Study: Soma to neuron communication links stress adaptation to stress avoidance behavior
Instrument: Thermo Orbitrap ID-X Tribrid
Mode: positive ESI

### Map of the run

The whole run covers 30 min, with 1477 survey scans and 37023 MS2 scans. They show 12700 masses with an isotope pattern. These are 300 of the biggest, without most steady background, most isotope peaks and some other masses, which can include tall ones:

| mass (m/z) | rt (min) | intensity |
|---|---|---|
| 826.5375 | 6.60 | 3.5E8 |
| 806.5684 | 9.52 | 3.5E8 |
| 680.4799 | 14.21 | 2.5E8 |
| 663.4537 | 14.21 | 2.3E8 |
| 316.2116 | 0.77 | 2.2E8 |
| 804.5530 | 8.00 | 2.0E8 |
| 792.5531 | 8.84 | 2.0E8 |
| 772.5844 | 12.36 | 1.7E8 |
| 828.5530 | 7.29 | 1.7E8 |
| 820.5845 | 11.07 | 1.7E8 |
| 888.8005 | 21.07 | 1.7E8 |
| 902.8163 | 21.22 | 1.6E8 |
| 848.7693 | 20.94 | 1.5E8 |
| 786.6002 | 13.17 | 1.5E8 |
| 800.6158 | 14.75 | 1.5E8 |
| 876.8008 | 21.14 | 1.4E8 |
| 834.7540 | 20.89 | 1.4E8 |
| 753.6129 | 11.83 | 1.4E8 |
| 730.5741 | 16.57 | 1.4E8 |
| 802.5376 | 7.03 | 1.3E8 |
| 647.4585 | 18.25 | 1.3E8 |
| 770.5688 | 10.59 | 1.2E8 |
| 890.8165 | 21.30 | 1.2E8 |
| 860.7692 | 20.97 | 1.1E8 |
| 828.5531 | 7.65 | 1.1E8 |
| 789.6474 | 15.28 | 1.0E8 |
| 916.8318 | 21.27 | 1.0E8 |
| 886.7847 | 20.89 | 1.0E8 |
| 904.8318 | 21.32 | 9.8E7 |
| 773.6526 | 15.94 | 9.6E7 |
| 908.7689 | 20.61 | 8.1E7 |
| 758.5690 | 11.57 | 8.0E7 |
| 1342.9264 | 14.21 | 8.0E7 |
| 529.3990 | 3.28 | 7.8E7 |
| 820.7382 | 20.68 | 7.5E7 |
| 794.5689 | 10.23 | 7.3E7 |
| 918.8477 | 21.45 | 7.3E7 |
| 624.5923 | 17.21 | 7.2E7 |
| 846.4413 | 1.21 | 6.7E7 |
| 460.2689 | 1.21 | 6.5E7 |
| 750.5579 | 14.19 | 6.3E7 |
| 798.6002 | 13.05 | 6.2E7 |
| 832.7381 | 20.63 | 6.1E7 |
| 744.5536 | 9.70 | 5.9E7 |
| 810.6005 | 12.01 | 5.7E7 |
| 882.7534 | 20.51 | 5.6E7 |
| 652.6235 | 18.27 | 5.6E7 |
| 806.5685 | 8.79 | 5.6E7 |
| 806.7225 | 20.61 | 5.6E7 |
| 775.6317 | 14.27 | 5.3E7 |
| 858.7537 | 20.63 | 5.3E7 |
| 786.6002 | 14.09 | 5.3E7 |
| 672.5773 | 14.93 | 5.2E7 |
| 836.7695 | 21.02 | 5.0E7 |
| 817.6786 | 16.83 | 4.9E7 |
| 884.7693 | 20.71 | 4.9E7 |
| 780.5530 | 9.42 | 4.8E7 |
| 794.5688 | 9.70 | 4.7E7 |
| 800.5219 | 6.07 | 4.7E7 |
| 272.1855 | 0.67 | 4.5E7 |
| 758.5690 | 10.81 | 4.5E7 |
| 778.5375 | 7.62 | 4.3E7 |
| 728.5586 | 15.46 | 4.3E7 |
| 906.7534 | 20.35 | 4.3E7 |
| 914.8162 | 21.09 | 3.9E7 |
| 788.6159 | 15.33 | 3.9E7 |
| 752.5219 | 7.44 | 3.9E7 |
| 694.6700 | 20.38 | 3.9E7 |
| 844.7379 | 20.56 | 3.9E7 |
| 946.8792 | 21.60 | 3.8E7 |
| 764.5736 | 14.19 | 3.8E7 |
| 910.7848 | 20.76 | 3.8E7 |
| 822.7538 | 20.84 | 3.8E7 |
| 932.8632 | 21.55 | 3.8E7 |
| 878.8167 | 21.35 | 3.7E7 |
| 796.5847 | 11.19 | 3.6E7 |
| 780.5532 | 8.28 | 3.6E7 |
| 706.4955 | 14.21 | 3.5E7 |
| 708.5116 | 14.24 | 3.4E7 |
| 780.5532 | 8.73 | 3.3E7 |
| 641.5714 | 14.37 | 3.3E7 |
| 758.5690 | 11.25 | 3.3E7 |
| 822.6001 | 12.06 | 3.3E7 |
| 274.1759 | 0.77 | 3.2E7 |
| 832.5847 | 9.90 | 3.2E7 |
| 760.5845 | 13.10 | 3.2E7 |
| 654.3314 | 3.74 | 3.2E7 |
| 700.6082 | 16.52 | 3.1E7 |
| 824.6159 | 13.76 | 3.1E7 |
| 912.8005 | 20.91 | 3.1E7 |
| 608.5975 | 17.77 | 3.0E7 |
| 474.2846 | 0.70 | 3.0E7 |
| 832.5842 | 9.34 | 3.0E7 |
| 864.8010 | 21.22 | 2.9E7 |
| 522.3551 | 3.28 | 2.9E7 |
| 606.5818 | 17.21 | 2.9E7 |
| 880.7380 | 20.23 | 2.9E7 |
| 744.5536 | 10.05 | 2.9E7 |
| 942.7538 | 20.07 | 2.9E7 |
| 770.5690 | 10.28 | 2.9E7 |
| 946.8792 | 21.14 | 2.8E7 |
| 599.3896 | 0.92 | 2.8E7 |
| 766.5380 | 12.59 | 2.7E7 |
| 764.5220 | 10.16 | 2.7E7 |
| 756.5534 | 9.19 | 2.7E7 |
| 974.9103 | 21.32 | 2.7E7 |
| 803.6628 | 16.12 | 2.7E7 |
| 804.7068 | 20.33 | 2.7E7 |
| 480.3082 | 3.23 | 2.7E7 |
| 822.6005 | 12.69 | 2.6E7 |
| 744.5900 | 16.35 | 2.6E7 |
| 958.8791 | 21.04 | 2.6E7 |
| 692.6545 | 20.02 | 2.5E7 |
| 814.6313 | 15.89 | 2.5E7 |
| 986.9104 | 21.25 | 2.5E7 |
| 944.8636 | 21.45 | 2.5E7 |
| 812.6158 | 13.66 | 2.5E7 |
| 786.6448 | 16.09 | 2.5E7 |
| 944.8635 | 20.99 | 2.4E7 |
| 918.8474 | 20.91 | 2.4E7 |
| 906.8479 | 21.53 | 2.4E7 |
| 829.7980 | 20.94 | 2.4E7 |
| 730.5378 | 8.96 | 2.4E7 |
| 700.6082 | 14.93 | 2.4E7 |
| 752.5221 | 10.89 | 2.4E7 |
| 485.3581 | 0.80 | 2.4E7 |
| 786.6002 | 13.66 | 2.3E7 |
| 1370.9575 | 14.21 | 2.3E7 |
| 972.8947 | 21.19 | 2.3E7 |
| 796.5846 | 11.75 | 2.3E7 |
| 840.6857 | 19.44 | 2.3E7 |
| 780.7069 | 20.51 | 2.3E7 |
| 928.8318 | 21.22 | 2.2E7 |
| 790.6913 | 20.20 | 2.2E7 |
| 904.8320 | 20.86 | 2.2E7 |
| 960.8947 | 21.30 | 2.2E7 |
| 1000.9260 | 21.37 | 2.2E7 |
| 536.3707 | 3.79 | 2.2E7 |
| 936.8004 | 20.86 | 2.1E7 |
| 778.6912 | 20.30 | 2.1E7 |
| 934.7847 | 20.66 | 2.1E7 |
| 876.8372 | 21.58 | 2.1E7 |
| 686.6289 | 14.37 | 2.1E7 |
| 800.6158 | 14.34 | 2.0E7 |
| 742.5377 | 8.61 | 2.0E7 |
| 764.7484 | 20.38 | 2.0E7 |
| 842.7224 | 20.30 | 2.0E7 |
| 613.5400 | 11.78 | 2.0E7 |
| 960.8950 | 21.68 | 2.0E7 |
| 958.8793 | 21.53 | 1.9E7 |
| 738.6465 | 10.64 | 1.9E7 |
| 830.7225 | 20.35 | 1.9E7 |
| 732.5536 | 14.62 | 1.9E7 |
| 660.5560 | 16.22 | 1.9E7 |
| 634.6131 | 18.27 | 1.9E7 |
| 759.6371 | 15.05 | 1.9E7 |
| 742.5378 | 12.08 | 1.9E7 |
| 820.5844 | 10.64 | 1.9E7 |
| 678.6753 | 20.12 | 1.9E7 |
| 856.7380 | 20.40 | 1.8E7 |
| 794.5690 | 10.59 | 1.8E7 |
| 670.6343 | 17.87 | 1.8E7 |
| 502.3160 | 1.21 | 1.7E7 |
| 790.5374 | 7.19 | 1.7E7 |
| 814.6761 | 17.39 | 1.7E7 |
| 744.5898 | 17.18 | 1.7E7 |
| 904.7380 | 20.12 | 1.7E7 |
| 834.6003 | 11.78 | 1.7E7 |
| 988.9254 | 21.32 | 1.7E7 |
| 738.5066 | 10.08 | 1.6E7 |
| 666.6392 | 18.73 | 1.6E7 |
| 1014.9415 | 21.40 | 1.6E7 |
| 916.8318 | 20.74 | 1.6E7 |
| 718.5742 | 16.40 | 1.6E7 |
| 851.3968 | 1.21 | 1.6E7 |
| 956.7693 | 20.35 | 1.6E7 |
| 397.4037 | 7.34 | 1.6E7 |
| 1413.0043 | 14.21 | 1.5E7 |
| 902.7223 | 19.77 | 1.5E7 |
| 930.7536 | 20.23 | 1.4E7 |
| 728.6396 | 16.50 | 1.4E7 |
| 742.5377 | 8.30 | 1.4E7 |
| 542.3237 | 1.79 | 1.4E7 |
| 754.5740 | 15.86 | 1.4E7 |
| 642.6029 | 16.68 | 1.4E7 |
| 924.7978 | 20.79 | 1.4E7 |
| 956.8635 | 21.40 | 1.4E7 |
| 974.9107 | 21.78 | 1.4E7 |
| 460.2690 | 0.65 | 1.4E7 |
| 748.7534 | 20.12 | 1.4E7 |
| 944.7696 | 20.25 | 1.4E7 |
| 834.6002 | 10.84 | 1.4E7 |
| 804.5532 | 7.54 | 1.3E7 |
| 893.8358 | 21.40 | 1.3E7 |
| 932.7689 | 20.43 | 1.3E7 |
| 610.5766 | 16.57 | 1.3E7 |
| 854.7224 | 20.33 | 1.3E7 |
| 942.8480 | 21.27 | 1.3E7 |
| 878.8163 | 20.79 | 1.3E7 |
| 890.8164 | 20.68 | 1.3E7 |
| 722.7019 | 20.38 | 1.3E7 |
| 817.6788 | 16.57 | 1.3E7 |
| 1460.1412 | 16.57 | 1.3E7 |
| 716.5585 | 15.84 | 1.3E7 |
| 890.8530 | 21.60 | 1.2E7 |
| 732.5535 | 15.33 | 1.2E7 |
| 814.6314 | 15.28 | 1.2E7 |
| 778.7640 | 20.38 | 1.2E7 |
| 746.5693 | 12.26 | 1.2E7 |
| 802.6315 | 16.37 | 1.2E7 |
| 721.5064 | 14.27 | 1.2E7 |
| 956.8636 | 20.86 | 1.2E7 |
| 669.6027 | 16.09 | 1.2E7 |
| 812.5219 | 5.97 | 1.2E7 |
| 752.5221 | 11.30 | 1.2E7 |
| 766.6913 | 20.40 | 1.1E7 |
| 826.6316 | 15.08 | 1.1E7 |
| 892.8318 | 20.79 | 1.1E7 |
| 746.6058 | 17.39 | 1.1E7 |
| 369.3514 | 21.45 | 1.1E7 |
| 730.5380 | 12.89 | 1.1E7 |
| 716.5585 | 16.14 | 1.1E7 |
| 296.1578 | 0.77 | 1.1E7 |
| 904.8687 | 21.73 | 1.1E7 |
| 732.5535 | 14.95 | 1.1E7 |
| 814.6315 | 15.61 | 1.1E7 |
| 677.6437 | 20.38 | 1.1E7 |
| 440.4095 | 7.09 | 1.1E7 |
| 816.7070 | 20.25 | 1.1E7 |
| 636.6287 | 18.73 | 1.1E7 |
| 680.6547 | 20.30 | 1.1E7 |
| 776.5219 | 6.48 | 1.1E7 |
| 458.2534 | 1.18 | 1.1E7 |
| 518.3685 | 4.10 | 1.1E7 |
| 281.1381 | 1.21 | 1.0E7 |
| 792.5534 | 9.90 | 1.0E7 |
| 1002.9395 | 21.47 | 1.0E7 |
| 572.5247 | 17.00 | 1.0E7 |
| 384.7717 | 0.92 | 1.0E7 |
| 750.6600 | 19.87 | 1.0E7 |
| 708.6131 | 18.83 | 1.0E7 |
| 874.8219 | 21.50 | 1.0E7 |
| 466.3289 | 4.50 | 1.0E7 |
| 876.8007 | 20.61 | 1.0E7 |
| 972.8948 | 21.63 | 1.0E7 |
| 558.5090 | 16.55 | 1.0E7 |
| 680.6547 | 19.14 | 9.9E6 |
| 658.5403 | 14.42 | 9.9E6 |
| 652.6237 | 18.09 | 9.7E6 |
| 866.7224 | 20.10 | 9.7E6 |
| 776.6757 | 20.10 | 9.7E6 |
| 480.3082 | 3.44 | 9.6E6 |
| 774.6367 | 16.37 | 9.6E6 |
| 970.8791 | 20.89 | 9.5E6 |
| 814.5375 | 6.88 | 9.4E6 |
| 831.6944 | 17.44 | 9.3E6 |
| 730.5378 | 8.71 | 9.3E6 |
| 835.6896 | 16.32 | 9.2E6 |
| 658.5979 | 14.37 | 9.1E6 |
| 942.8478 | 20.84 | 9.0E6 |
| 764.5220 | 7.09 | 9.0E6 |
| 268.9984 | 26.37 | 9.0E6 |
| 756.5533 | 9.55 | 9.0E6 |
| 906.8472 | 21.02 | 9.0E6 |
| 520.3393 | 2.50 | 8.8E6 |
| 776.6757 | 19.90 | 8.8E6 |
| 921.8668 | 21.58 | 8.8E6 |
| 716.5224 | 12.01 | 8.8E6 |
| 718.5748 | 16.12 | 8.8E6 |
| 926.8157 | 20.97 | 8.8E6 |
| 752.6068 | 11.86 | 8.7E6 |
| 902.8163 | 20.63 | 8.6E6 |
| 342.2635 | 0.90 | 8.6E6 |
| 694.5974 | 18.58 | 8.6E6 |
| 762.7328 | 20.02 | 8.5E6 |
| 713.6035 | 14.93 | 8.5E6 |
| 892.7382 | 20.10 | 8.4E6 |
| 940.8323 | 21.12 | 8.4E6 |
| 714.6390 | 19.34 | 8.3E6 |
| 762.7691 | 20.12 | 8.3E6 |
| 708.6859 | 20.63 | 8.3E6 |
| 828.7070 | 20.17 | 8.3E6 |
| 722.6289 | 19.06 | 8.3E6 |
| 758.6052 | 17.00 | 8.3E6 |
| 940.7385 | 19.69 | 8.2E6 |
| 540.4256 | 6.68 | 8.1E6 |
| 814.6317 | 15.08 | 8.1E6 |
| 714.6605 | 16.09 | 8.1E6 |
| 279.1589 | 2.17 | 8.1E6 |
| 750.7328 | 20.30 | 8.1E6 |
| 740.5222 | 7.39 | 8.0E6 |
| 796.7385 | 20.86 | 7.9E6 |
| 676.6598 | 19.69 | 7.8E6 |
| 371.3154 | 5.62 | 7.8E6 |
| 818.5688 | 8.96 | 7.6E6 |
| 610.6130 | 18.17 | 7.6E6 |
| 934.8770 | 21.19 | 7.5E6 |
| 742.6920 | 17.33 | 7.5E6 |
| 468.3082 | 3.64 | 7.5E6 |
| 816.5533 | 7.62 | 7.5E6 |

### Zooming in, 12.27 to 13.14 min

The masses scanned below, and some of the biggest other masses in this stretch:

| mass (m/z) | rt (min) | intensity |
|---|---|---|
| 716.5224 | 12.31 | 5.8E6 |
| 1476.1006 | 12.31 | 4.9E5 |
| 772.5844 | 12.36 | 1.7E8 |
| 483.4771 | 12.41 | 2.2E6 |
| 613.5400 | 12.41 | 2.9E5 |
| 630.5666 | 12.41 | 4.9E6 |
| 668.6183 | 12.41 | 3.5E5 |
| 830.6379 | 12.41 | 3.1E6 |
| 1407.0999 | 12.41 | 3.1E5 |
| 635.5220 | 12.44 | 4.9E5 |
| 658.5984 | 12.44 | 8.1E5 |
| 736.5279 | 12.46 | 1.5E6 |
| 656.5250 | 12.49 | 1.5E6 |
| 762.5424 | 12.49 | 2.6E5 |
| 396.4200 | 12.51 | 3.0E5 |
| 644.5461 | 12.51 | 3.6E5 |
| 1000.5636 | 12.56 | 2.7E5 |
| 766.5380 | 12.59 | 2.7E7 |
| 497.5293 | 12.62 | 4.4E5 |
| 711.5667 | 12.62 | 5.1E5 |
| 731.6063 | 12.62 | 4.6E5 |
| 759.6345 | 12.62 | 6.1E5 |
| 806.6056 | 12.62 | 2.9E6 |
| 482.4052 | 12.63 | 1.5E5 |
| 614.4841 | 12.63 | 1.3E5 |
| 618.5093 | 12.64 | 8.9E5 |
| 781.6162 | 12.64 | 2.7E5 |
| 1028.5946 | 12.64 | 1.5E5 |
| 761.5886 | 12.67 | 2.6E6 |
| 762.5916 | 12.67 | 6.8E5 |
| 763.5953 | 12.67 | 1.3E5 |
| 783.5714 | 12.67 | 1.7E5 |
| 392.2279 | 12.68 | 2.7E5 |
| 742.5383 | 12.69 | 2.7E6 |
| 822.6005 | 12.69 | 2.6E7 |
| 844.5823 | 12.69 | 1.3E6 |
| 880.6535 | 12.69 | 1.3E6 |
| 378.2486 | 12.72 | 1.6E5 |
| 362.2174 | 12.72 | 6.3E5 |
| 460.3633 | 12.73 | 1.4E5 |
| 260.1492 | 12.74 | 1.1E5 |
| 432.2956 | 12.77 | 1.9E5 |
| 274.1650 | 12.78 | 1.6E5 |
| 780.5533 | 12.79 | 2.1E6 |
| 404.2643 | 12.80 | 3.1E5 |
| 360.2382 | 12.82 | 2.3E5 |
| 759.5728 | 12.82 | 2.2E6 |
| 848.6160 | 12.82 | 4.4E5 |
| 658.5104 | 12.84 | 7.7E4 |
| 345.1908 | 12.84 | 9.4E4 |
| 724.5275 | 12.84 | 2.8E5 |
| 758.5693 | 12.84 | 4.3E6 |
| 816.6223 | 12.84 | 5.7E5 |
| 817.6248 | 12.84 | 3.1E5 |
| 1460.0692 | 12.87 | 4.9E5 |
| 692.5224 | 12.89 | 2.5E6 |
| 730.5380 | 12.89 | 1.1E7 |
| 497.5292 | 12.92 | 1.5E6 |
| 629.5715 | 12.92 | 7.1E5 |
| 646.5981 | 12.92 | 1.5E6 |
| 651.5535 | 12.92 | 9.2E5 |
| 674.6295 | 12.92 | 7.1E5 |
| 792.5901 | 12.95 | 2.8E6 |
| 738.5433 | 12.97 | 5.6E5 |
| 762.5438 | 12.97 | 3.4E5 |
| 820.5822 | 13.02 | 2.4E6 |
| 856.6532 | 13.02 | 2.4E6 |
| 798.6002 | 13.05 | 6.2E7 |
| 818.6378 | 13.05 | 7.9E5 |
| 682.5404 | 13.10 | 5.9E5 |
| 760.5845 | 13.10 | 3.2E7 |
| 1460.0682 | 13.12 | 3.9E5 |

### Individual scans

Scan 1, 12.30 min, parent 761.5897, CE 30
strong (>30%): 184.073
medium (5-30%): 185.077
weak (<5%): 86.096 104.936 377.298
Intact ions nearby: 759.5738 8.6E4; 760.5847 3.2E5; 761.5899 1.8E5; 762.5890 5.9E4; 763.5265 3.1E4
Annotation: Likely the lipid PC 34:1 (C42H82NO8P, [M+H]+). The selected precursor is its M+1 isotope peak. (p = 0.81)

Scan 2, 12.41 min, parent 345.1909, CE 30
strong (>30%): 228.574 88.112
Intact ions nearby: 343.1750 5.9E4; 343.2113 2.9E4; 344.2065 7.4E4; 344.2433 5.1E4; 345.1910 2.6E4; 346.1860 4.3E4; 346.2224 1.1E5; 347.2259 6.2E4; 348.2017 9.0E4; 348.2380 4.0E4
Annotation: Ion formula probably C17H29O7+. Another ion of the same compound would help confirm this. Much of the strong signal is not assigned to this ion.

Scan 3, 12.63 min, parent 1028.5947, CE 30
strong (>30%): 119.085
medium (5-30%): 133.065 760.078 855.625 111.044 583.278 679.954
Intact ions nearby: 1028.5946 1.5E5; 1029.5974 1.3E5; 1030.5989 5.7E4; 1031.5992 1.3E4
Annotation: Fragments with one fitting formula: 119.085 C9H11+, 111.044 C6H7O2+.

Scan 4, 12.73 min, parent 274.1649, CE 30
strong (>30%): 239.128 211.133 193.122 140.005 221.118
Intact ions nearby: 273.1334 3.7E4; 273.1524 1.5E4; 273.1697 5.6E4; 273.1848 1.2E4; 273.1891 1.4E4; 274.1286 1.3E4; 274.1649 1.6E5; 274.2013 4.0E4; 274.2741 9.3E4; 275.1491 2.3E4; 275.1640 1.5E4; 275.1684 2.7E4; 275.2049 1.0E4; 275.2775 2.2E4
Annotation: Ion formula probably C13H24NO5+. (p = 0.64).
Assigned peaks: 193.122 C12H17O2+ | 211.133 C12H19O3+ | 239.128 C13H19O4+

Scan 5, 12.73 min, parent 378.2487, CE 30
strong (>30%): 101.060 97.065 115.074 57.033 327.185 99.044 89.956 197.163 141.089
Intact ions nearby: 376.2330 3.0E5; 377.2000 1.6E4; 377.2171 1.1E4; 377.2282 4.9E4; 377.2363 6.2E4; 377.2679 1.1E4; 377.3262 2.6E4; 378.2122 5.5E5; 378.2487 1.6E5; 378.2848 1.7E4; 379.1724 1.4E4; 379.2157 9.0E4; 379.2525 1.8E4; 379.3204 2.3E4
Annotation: Ion formula probably C18H36NO7+. This scan alone may not settle the call. (p = 0.84) The spectrum may be mixed.
Assigned peaks: 57.033 C3H5O+ | 97.065 C6H9O+ | 99.044 C5H7O2+ | 101.060 C5H9O2+ | 115.074 C6H11O2+

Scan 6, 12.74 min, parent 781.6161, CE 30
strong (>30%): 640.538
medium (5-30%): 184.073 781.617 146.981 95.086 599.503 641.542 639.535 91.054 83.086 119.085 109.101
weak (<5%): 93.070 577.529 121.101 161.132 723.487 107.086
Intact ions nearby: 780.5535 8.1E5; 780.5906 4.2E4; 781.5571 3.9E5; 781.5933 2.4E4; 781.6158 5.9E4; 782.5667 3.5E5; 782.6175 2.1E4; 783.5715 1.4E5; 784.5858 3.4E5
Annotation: Ion formula probably C43H87N2NaO6P+. Another ion of the same compound would help confirm this. The spectrum may be mixed.

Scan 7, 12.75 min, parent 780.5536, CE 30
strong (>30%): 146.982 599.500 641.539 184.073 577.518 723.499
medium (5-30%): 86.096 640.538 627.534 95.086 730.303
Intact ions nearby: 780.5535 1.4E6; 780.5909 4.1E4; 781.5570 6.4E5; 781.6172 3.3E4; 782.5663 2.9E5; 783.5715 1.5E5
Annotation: Ion formula C44H79NO8P+; adduct and structure open. This scan alone may not settle the call.

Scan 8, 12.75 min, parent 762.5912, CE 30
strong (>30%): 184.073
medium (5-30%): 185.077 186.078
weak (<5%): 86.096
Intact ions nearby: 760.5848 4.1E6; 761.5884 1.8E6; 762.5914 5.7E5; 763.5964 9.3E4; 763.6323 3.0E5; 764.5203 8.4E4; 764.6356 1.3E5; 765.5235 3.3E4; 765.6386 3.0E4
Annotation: Likely the lipid PC 34:1 (C42H82NO8P, [M+H]+). The selected precursor is its M+2 isotope peak. (p = 0.87)

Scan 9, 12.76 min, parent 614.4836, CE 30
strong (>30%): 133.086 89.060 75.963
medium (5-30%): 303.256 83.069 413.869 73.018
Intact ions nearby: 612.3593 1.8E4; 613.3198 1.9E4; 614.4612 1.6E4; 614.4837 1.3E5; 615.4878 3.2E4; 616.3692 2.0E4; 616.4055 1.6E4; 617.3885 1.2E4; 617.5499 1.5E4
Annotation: Ion formula probably C31H68NO10+. (p = 0.69).
Assigned peaks: 89.060 C4H9O2+ | 133.086 C6H13O3+ | 303.256 C20H33NO+•

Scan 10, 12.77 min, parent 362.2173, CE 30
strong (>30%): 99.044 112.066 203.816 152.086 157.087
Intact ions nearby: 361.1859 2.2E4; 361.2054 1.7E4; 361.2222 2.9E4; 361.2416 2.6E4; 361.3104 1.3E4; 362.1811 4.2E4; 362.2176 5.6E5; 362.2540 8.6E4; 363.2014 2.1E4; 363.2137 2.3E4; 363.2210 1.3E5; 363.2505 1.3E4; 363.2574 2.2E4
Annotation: Ion formula probably C17H32NO7+. This scan alone may not settle the call. Much of the strong signal is not assigned to this ion.

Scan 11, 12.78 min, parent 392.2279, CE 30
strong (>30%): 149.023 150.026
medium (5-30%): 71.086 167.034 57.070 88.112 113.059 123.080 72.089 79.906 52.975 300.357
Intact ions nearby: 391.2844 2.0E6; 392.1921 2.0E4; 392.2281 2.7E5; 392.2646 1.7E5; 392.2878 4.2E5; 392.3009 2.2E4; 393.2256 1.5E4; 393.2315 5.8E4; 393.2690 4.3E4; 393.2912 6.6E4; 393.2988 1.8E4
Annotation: Ion formula probably C18H34NO8+. The call may need more than this one scan. (p = 0.73) The spectrum may be mixed.
Assigned peaks: 57.070 C4H9+ | 71.086 C5H11+ | 113.059 C6H9O2+ | 123.080 C8H11O+ | 149.023 C8H5O3+ | 167.034 C8H7O4+

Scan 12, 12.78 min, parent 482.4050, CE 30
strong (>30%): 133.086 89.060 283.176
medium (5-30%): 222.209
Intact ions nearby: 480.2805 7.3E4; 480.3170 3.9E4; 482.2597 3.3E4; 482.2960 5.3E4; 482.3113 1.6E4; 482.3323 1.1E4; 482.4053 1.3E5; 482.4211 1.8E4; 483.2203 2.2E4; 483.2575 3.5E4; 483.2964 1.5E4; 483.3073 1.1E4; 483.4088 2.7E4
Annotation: Likely formula C25H52O7 ([M+NH4]+, ion C25H56NO7+). (p = 0.87) Likely class: Organooxygen compounds. This scan alone may not settle the call. The spectrum may be mixed.
Ranked candidates for C25H52O7 [M+NH4]+: 0.25 CCCCCCCCCCCCCOCCOCCOCCOCCOCCOCCO | 0.05 CCCCCCCCCCCC(C)OCCOCCOCCOCCOCCOCCO (in silico) | 0.70 other

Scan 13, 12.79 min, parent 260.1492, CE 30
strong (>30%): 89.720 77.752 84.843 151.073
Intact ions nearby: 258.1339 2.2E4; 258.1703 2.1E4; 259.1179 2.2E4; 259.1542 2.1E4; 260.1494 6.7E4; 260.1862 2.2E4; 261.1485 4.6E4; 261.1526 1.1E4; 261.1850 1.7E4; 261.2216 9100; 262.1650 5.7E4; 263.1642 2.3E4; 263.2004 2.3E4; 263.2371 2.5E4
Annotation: Ion formula probably C12H22NO5+. This scan alone may not settle the call. Much of the strong signal is not assigned to this ion.

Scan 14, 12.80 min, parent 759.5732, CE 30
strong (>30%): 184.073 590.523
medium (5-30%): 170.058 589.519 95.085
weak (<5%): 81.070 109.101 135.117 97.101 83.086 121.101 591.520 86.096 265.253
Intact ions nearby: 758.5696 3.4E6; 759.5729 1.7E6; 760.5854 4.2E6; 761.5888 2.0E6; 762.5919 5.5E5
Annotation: [M+H]+ of PC 34:2, C42H80NO8P. The selected precursor is its M+1 isotope peak. (p = 0.93)

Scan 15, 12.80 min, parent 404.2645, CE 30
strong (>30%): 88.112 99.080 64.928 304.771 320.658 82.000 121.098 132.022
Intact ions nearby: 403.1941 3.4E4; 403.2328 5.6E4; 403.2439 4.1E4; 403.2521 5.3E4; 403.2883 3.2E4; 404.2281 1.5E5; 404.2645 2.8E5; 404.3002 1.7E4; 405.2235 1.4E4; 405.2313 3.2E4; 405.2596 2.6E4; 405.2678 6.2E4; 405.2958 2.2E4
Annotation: Ion formula probably C20H38NO7+. This scan alone may not settle the call. Much of the strong signal is not assigned to this ion.

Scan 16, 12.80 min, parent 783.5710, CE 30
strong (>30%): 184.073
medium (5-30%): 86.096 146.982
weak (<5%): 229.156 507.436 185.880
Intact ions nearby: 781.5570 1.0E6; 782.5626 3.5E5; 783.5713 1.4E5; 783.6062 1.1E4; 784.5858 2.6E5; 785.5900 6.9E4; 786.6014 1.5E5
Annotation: Ion formula C42H82NNaO8P+; adduct and structure open. (p = 0.91) Likely class: Glycerophospholipids. The selected precursor is its M+1 isotope peak.

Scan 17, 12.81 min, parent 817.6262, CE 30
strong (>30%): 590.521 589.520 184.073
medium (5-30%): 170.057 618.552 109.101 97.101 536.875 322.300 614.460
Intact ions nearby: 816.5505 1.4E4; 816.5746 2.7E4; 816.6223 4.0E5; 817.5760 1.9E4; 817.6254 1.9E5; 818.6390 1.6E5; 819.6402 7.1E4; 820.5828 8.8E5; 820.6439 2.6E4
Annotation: Fragments with one fitting formula: 109.101 C8H13+, 97.101 C7H13+.

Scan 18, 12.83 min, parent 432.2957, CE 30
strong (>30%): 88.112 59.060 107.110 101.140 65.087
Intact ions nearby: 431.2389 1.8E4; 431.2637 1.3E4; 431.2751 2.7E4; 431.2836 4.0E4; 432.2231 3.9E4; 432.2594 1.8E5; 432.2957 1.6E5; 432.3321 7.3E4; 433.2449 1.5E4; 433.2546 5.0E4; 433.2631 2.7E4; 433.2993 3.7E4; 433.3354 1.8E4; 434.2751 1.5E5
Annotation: Ion formula probably C22H42NO7+. This scan alone may not settle the call. Much of the strong signal is not assigned to this ion. The spectrum may be mixed.

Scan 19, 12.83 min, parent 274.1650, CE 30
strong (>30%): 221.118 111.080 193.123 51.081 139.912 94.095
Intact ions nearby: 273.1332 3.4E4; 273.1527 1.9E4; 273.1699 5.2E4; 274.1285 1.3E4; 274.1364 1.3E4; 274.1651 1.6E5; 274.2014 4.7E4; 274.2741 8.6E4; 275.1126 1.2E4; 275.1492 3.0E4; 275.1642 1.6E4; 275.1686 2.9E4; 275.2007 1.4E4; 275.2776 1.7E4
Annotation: Ion formula probably C13H24NO5+. This scan alone may not settle the call. The spectrum may be mixed.

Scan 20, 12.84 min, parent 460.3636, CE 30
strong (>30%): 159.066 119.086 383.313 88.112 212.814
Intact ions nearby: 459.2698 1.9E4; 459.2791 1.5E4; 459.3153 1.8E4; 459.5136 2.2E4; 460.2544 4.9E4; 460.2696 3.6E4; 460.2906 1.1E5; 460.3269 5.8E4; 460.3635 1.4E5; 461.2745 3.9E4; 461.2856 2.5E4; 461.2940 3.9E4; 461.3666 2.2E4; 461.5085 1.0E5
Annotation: Ion formula C25H50NO6+; adduct and structure open. This scan alone may not settle the call. The spectrum may be mixed.

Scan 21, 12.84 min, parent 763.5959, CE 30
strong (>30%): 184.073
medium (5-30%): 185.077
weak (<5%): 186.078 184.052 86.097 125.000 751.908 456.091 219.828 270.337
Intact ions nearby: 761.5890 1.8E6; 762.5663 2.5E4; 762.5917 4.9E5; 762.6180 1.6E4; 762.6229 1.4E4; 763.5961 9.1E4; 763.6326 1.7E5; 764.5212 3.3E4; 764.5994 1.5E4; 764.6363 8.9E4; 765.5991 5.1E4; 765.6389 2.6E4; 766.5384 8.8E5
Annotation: Ion formula probably C41H84N2O8P+. (p = 0.68) The spectrum may be mixed.
Assigned peaks: 184.073 C5H15NO4P+

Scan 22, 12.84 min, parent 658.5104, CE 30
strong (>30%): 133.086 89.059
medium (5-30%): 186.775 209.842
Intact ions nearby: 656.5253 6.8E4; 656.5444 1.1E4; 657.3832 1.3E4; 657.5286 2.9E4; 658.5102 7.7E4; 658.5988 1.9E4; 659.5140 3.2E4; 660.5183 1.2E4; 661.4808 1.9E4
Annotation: Likely formula C33H68O11 ([M+NH4]+, ion C33H72NO11+). (p = 0.87). Likely class: Organooxygen compounds. This scan alone may not settle the call.
Assigned peaks: 89.059 C4H9O2+ | 133.086 C6H13O3+

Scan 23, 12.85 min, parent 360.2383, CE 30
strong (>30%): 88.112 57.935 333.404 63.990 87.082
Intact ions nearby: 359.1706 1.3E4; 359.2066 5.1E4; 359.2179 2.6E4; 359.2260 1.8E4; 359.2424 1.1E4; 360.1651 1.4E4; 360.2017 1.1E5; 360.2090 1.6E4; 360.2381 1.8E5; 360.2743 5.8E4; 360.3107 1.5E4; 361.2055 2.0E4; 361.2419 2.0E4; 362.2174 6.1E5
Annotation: Ion formula probably C18H34NO6+. Another ion of the same compound would help confirm this. Much of the strong signal is not assigned to this ion. The spectrum may be mixed.

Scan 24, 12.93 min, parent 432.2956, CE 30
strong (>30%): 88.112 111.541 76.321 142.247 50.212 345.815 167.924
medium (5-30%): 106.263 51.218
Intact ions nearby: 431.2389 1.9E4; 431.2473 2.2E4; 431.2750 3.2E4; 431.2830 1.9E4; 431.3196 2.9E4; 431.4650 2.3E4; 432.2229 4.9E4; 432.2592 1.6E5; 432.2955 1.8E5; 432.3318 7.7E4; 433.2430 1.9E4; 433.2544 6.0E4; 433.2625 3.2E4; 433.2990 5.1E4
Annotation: Ion formula probably C22H42NO7+. This scan alone may not settle the call. Much of the strong signal is not assigned to this ion. The spectrum may be mixed.

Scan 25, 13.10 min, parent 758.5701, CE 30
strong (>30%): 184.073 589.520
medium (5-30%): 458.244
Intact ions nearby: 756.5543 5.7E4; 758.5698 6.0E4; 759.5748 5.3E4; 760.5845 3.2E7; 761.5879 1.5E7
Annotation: Tentatively the lipid PC 34:2 (C42H80NO8P, [M+H]+). This scan alone may not settle the call. (p = 0.62).
Assigned peaks: 184.073 C5H15NO4P+

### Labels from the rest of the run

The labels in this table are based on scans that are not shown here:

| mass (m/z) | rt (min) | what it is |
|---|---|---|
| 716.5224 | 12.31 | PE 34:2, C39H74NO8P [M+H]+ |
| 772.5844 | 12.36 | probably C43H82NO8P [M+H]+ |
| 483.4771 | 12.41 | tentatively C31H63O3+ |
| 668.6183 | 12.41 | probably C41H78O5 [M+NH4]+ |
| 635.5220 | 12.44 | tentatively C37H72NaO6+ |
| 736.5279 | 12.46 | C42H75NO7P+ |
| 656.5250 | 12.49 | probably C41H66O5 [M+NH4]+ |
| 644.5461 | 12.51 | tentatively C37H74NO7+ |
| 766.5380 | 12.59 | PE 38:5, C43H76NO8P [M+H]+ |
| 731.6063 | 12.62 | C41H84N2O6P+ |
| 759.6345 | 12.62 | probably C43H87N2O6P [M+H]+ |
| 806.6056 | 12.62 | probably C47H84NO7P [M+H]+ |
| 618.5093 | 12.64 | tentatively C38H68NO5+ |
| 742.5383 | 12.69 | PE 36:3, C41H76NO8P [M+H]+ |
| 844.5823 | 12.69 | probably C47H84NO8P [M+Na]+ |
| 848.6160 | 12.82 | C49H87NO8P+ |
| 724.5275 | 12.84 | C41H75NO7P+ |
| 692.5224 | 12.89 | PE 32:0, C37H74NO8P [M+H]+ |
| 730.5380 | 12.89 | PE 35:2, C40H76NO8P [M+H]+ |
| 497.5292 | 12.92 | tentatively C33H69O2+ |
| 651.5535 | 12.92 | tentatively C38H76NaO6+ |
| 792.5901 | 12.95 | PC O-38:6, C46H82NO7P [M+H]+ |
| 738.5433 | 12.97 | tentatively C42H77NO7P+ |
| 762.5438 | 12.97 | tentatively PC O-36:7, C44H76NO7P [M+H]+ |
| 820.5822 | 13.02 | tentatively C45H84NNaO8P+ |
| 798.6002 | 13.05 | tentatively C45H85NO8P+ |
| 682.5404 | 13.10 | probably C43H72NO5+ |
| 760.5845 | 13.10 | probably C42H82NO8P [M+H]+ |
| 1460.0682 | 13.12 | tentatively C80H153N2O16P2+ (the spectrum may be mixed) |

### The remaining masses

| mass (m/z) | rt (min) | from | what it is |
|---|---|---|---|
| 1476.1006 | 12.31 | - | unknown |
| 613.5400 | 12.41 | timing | probably [M+H]+ of the molecule that gives 635.5220 (tentatively C37H72O6) |
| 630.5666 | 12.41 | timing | probably [M+NH4]+ of the molecule that gives 635.5220 (tentatively C37H72O6) |
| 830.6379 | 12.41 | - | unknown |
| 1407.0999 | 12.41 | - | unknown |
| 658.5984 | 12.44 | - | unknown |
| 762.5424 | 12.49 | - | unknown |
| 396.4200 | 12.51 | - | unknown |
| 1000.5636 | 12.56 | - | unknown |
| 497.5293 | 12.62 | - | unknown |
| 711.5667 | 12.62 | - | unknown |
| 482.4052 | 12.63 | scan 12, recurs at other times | probably C25H52O7 [M+NH4]+ (the spectrum may be mixed) (perhaps background, or a peak's tail) |
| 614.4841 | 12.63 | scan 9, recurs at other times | tentatively C31H68NO10+ (perhaps background, or a peak's tail) |
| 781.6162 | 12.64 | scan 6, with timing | probably [M+Na]+ of the molecule that gives 759.6345 (C43H87N2O6P) |
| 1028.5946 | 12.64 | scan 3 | unknown |
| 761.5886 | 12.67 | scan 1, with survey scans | probably an isotope peak of 760.5851 |
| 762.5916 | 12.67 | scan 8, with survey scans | probably an isotope peak of 760.5851 |
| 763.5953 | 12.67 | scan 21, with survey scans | probably an isotope peak of 760.5851, and not the ion that its scan alone suggests |
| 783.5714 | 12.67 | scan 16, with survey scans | probably an isotope peak of 782.5659 |
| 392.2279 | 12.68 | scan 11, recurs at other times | tentatively C18H34NO8+ (the spectrum may be mixed) (perhaps background, or a peak's tail) |
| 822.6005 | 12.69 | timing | probably [M+H]+ of the molecule that gives 844.5823 (C47H84NO8P) |
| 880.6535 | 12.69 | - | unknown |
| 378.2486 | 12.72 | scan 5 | tentatively C18H36NO7+ (the spectrum may be mixed) |
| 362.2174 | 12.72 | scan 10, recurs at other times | tentatively C17H32NO7+ (the spectrum may be mixed) (perhaps background, or a peak's tail) |
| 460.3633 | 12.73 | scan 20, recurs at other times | probably C25H50NO6+ (the spectrum may be mixed) (perhaps background, or a peak's tail) |
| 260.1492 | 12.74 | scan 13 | tentatively C12H22NO5+ (the spectrum may be mixed) |
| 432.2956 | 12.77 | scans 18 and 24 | tentatively C22H42NO7+ (the spectrum may be mixed) |
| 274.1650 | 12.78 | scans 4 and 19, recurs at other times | tentatively C13H24NO5+ (perhaps background, or a peak's tail) |
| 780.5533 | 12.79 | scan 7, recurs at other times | probably C44H79NO8P+ (perhaps background, or a peak's tail) |
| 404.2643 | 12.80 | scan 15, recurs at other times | tentatively C20H38NO7+ (the spectrum may be mixed) (perhaps background, or a peak's tail) |
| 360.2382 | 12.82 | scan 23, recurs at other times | tentatively C18H34NO6+ (the spectrum may be mixed) (perhaps background, or a peak's tail) |
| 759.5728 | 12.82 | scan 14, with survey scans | probably an isotope peak of 758.5693 |
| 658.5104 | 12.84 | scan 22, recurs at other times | probably C33H68O11 [M+NH4]+ (perhaps background, or a peak's tail) |
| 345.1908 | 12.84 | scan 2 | tentatively C17H29O7+ (the spectrum may be mixed) |
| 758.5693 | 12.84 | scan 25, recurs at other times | tentatively PC 34:2, C42H80NO8P [M+H]+ (perhaps background, or a peak's tail) |
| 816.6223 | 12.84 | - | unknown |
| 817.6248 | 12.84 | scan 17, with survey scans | probably an isotope peak of 816.6223 |
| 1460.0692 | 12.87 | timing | probably [2M+H]+ of the molecule that gives 730.5380 (PE 35:2) |
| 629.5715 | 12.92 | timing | probably [M+H]+ of the molecule that gives 651.5535 (tentatively C38H76O6) |
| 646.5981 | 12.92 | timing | probably [M+NH4]+ of the molecule that gives 651.5535 (tentatively C38H76O6) |
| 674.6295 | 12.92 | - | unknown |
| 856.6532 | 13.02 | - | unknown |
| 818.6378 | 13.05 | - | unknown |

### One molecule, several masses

- At 12.44 min, 3 masses probably come from one molecule, C37H72O6: 635.5220 [M+Na]+, 613.5400 [M+H]+ and 630.5666 [M+NH4]+.
- At 12.62 min, 2 masses probably come from one molecule, C43H87N2O6P: 759.6345 [M+H]+ and 781.6162 [M+Na]+.
- At 12.69 min, 2 masses probably come from one molecule, C47H84NO8P: 844.5823 [M+Na]+ and 822.6005 [M+H]+.
- At 12.89 min, 2 masses probably come from one molecule, PE 35:2 (C40H76NO8P): 730.5380 [M+H]+ and 1460.0692 [2M+H]+.
- At 12.92 min, 3 masses probably come from one molecule, C38H76O6: 651.5535 [M+Na]+, 629.5715 [M+H]+ and 646.5981 [M+NH4]+.